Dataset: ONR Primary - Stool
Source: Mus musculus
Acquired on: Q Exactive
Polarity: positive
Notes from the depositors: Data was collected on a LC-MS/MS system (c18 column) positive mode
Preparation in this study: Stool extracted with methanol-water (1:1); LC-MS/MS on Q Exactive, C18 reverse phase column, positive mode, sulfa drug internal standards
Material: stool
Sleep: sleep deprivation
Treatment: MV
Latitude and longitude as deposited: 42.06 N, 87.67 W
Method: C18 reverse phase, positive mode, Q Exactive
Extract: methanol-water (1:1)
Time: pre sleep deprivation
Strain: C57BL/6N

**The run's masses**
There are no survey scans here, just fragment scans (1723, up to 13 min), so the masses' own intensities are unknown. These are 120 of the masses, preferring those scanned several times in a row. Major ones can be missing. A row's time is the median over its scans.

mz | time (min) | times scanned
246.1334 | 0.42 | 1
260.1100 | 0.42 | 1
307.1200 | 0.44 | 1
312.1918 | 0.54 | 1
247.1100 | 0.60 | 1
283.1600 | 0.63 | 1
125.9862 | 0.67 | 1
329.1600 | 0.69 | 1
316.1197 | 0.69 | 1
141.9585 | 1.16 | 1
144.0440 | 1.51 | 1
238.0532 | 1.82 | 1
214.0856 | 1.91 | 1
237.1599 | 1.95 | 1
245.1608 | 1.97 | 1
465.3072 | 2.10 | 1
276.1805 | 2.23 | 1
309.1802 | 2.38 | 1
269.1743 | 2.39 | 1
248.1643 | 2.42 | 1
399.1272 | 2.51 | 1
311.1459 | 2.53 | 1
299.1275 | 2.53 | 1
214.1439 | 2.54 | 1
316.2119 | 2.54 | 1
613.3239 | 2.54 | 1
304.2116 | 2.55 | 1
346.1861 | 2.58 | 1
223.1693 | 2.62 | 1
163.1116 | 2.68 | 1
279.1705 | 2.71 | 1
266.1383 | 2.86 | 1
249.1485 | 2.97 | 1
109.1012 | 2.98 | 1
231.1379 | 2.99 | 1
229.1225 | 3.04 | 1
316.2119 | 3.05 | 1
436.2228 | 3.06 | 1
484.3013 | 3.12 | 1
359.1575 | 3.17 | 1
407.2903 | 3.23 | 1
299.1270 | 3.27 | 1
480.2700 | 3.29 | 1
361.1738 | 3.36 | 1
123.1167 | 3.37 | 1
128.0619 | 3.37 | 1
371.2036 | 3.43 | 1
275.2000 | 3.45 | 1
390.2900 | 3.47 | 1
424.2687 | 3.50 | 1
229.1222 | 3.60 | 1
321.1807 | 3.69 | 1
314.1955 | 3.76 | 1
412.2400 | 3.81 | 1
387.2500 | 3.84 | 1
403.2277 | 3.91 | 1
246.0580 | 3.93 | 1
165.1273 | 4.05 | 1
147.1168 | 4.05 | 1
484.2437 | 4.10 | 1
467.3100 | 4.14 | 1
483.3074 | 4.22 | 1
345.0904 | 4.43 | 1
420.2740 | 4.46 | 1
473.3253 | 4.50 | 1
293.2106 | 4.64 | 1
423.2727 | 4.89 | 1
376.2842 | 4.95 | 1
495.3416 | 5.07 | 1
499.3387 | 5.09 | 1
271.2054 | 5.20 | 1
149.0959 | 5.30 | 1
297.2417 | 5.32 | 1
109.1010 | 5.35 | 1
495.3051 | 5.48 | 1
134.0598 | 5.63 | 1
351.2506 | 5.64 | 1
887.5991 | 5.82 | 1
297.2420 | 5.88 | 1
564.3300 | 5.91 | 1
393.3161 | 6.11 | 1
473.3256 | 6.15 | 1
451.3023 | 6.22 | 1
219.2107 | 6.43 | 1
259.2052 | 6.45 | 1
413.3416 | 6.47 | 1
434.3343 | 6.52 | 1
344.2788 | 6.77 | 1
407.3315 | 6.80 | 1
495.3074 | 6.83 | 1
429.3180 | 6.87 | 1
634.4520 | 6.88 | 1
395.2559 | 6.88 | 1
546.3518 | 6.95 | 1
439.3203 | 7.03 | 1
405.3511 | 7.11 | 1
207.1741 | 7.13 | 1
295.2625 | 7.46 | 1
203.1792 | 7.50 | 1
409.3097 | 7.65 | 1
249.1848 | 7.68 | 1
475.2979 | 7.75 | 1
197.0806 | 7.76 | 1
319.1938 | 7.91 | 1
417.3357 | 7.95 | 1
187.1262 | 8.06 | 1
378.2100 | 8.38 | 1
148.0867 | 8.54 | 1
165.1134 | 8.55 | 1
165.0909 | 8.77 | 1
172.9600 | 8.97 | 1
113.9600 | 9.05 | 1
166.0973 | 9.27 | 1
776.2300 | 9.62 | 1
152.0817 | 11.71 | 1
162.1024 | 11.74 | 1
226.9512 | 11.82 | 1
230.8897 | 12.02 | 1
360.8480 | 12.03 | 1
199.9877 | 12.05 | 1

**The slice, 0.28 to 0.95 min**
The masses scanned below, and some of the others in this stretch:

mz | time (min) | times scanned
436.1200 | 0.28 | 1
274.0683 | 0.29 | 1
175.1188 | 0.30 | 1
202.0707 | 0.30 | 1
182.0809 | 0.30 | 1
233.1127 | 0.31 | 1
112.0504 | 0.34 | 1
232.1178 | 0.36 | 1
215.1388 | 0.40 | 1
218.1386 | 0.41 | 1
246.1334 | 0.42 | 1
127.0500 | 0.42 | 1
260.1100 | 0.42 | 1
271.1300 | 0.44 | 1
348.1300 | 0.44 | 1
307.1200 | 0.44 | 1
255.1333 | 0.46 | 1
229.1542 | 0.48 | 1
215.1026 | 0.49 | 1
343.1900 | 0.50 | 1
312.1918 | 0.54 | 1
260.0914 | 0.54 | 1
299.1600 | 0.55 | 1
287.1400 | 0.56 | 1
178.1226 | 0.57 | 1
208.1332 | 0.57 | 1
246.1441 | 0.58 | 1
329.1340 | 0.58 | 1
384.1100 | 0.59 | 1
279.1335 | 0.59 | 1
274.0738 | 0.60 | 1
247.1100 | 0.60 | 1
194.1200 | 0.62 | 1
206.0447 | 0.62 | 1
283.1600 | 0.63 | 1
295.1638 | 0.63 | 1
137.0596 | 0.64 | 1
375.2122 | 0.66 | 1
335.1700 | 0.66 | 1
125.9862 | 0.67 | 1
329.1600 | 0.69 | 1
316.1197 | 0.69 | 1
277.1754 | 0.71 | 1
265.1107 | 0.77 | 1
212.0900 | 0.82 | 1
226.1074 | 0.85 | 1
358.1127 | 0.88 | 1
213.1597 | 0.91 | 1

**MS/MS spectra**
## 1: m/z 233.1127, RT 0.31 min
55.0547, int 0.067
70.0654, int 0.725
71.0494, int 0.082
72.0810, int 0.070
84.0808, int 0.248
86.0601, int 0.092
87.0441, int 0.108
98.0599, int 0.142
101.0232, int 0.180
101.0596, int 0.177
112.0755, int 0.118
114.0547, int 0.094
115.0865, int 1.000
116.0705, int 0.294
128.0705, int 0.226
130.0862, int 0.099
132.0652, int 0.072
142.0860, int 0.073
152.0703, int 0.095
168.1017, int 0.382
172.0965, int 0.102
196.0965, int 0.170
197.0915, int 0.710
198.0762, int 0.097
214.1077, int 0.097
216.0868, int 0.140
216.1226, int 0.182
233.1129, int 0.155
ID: Tentatively N2-Succinyl-ornithine, NCCCC(NC(=O)CCC(=O)O)C(=O)O (C9H16N2O5, [M+H]+). Likely class: Carboxylic acids and derivatives.
Candidates for C9H16N2O5 [M+H]+, with the chance of each: N2-Succinyl-ornithine, NCCCC(NC(=O)CCC(=O)O)C(=O)O (0.63) | none of these (0.37)

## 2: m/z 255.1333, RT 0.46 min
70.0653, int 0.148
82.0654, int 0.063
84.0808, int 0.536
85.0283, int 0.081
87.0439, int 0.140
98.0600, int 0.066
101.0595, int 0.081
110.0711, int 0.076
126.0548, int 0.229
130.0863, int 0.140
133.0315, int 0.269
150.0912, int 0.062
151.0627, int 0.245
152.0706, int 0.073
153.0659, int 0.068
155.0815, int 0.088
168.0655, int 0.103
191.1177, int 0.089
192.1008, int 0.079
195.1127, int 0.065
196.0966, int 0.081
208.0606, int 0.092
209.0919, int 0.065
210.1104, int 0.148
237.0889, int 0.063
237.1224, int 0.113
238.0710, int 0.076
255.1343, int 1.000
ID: Ion C12H19N2O4+, likely [M+H]+ of C12H18N2O4; structure open. Likely class: Carboxylic acids and derivatives.
Candidates for C12H18N2O4 [M+H]+, with the chance of each: Pyridosine, Cc1cc(=O)c(O)cn1CCCCC(N)C(=O)O (0.17) | Furosine, NC(CCCCNCC(=O)c1ccco1)C(=O)O (0.07) | Cc1c(O)c(=O)ccn1CCCCC(N)C(=O)O (0.04) | none of these (0.72)

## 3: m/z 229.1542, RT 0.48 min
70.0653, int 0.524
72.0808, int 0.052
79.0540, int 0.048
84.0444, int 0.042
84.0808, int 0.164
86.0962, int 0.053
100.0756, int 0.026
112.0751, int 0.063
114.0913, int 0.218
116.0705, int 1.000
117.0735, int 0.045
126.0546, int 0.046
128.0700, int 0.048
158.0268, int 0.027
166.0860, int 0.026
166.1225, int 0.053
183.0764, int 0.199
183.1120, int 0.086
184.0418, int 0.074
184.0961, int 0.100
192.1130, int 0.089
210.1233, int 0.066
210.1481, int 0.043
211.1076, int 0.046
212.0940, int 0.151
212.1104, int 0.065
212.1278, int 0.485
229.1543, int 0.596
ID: Ion C11H21N2O3+, likely [M+H]+ of C11H20N2O3; structure open. Likely class: Carboxylic acids and derivatives.
Candidates for C11H20N2O3 [M+H]+, with the chance of each: 1-(6-aminohexanoyl)pyrrolidine-2-carboxylic acid, NCCCCCC(=O)N1CCCC1C(=O)O (in silico) (0.19) | none of these (0.81)

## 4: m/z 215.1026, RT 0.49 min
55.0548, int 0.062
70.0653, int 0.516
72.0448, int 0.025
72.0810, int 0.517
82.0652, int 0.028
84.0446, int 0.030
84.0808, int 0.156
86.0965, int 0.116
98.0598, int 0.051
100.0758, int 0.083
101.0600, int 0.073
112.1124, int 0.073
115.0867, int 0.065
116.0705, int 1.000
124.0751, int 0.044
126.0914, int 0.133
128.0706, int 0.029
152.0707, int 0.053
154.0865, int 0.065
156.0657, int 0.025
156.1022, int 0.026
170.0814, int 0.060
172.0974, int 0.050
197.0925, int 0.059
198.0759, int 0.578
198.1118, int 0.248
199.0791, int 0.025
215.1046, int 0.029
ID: Ion C9H15N2O4+, likely [M+H]+ of C9H14N2O4; structure open. Likely class: Carboxylic acids and derivatives.
Candidates for C9H14N2O4 [M+H]+, with the chance of each: NC(=O)CCC(=O)N1CCCC1C(=O)O (in silico) (0.16) | none of these (0.84)

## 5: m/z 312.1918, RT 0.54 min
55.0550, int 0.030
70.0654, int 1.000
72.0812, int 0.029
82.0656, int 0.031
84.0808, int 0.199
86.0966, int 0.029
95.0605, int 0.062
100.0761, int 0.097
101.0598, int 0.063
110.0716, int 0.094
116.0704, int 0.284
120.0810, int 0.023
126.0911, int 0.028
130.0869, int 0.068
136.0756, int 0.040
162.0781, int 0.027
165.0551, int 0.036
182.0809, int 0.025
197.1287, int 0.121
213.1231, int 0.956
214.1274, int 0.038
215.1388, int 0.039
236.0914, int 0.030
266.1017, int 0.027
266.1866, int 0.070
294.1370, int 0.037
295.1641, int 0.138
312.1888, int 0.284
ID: Ion C15H26N3O4+, likely [M+H]+ of C15H25N3O4; structure open.
Candidates for C15H25N3O4 [M+H]+, with the chance of each: NCCCCC(=O)N1CCCC1C(=O)N1CCCC1C(=O)O (in silico) (0.16) | Val-pro-pro, CC(C)C(N)C(=O)N1CCCC1C(=O)N1CCCC1C(=O)O (0.08) | none of these (0.76)

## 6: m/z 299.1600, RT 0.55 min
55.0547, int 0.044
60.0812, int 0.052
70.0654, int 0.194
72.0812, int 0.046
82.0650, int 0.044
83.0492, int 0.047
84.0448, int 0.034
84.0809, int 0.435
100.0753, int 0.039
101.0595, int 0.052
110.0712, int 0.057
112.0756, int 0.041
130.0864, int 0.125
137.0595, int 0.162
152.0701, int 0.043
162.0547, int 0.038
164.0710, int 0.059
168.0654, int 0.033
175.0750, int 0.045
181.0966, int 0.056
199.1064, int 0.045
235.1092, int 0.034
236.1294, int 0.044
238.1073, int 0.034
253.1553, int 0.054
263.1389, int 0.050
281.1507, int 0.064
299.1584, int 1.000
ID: The ion is C14H23N2O5+.

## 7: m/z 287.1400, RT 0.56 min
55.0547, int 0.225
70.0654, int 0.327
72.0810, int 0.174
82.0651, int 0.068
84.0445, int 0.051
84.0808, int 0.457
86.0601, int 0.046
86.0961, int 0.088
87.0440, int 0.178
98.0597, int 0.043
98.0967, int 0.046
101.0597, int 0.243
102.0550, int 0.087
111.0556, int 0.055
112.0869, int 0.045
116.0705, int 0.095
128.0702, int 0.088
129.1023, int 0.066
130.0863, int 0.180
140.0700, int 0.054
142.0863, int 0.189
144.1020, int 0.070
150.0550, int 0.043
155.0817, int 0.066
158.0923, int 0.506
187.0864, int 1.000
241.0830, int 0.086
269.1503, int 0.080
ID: Low-mass fragments fit 142.0863 C7H12NO2+, 101.0597 C5H9O2+, 84.0808 C5H10N+, 70.0654 C4H8N+, 55.0547 C4H7+. Commonly read as 84.0808 (lysine or pipecolate immonium), 70.0654 (proline immonium), though other structures fit.

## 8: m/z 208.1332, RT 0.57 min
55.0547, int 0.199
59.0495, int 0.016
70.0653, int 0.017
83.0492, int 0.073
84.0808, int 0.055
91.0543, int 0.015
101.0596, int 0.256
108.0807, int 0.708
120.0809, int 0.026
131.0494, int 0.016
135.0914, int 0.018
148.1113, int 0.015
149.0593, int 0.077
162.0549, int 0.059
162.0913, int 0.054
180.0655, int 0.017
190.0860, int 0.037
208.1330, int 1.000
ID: The ion is C12H18NO2+.

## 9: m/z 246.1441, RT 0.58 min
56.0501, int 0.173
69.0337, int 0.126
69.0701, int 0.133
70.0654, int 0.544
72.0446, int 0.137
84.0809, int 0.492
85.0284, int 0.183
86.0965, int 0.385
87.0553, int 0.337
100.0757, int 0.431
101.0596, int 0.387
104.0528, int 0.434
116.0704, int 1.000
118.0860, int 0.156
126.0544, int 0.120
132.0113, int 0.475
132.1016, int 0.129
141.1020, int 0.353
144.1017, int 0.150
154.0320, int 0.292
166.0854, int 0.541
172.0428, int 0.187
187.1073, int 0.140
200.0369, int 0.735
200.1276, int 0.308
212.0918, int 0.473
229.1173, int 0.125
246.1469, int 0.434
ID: Ion C10H20N3O4+, likely [M+H]+ of C10H19N3O4; structure open. Likely class: Carboxylic acids and derivatives.

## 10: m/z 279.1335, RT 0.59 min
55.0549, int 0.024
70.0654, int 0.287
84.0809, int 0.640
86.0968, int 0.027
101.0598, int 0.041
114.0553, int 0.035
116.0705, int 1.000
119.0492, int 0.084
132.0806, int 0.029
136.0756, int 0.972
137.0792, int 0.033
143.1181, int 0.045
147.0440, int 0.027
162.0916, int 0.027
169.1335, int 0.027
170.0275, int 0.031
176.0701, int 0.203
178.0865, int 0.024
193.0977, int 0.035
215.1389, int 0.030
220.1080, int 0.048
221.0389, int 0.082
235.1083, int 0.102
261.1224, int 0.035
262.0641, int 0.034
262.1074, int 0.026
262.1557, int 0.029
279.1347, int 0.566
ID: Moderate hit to tyrosyl-proline, NC(Cc1ccc(O)cc1)C(=O)N1CCCC1C(=O)O; C14H18N2O4 as [M+H]+. The formula is firmer than the structure. Class: Organic acids and derivatives > Carboxylic acids and derivatives.

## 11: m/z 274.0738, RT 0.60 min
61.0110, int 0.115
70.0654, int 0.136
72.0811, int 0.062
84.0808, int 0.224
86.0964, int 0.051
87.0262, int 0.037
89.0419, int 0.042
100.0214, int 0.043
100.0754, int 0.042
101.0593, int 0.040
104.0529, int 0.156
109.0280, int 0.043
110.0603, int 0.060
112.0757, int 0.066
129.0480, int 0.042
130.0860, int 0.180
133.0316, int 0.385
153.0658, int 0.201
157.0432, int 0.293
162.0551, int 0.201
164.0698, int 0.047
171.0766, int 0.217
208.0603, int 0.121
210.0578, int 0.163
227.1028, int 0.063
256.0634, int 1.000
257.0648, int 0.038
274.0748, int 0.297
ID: Ion C11H16NO5S+, likely [M+H]+ of C11H15NO5S; structure open. Likely class: Carboxylic acids and derivatives.
Candidates for C11H15NO5S [M+H]+, with the chance of each: CSCCC(NC(=O)c1ccc(CO)o1)C(=O)O (in silico) (0.16) | none of these (0.84)

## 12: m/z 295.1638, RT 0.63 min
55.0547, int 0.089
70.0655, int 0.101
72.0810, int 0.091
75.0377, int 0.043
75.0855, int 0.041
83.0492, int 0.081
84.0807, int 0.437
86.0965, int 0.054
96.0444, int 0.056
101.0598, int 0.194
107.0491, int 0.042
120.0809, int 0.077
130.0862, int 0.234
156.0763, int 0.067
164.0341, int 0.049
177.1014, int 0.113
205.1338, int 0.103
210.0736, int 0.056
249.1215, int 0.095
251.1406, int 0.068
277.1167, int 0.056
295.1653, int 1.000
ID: The ion is C15H23N2O4+.
Candidates for C15H22N2O4 [M+H]+, with the chance of each: NCCCCC(NC(Cc1ccccc1)C(=O)O)C(=O)O (0.11) | none of these (0.89)

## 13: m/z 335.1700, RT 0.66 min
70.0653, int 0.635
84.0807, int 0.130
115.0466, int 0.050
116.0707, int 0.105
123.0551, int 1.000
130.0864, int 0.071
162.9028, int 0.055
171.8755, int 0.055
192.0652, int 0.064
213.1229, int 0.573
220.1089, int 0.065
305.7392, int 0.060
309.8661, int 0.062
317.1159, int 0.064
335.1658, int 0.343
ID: Ion C16H23N4O4+, likely [M+H]+ of C16H22N4O4; structure open. Likely class: Carboxylic acids and derivatives.
Candidates for C16H22N4O4 [M+H]+, with the chance of each: O=C(O)C1CCCN1C(=O)C1CCCN1C(=O)CCc1cnc[nH]1 (in silico) (0.22) | none of these (0.78)

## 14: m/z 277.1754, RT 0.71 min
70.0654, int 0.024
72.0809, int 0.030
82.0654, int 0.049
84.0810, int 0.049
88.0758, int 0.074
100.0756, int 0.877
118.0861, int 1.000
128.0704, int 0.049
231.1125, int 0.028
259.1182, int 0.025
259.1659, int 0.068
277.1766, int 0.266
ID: Ion C12H25N2O5+, likely [M+H]+ of C12H24N2O5; structure open. Likely class: Carboxylic acids and derivatives.

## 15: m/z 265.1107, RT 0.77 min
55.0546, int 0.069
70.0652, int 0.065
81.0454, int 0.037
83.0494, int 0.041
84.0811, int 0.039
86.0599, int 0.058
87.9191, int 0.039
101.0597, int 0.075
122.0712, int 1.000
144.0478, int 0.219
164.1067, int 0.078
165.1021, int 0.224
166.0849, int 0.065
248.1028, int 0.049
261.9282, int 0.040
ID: The ion is C12H17N4OS+. Likely class: Diazines.

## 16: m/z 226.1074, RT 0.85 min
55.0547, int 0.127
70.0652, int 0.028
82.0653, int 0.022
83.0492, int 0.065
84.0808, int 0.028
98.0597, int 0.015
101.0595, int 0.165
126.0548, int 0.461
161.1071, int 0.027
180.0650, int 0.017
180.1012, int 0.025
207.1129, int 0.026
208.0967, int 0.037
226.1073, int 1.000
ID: Ion C11H16NO4+, likely [M+H]+ of C11H15NO4; structure open.
Candidates for C11H15NO4 [M+H]+, with the chance of each: 5-(3-hydroxy-2-methyl-4-oxo-1-pyridinyl)pentanoic acid, Cc1c(O)c(=O)ccn1CCCCC(=O)O (0.17) | Cc1cc(O)cc(=O)n1CCCCC(=O)O (in silico) (0.06) | none of these (0.77)

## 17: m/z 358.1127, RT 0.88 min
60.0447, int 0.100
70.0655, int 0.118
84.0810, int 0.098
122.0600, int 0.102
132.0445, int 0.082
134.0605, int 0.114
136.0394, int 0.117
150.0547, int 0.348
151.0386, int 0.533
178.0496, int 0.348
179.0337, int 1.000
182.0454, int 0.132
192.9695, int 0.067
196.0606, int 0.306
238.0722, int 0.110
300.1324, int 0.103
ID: The ion is C15H20NO9+. Likely class: Carboxylic acids and derivatives.

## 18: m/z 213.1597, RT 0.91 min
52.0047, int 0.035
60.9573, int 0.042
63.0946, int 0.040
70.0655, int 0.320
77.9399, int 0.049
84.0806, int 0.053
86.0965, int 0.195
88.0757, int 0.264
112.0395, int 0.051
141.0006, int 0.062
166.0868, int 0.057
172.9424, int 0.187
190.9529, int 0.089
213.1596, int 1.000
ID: Tentative composition C11H21N2O2+.

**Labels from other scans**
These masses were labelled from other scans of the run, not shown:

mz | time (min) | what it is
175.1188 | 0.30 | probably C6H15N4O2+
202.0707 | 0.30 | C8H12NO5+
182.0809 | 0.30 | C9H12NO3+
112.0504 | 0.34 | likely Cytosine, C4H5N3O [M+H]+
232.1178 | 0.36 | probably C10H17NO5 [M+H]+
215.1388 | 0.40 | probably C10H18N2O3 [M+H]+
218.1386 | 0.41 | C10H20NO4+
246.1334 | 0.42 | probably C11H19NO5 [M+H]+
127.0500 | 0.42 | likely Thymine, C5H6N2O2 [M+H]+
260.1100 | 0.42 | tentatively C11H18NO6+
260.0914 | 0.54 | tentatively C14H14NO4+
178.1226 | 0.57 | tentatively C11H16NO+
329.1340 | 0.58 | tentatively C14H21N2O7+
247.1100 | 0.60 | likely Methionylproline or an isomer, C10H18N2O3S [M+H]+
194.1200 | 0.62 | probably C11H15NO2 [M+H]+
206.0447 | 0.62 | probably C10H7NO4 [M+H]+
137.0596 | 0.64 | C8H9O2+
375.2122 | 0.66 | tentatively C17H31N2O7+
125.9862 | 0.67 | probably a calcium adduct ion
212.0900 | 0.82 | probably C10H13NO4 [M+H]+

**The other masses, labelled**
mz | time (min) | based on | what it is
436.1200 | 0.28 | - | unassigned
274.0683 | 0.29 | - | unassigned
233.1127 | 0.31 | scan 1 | tentatively N2-Succinyl-ornithine, C9H16N2O5 [M+H]+
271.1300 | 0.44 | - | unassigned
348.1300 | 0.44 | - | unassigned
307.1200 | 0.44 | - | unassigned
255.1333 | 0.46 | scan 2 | probably C12H18N2O4 [M+H]+
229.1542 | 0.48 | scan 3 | probably C11H20N2O3 [M+H]+
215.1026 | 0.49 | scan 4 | probably C9H14N2O4 [M+H]+
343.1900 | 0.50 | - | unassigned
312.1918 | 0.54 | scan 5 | probably C15H25N3O4 [M+H]+
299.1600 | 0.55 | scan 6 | C14H23N2O5+
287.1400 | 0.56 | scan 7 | unassigned
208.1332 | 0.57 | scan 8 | C12H18NO2+
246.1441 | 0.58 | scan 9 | probably C10H19N3O4 [M+H]+
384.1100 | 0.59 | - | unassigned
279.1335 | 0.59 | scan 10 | tentatively tyrosyl-proline or an isomer, C14H18N2O4 [M+H]+
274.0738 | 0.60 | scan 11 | probably C11H15NO5S [M+H]+
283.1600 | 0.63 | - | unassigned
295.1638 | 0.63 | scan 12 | C15H23N2O4+
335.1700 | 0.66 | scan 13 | probably C16H22N4O4 [M+H]+
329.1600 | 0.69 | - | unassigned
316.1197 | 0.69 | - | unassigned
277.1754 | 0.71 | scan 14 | probably C12H24N2O5 [M+H]+
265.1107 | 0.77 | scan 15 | C12H17N4OS+
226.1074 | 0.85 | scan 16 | probably C11H15NO4 [M+H]+
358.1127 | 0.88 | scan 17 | C15H20NO9+
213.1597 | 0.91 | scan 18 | tentatively C11H21N2O2+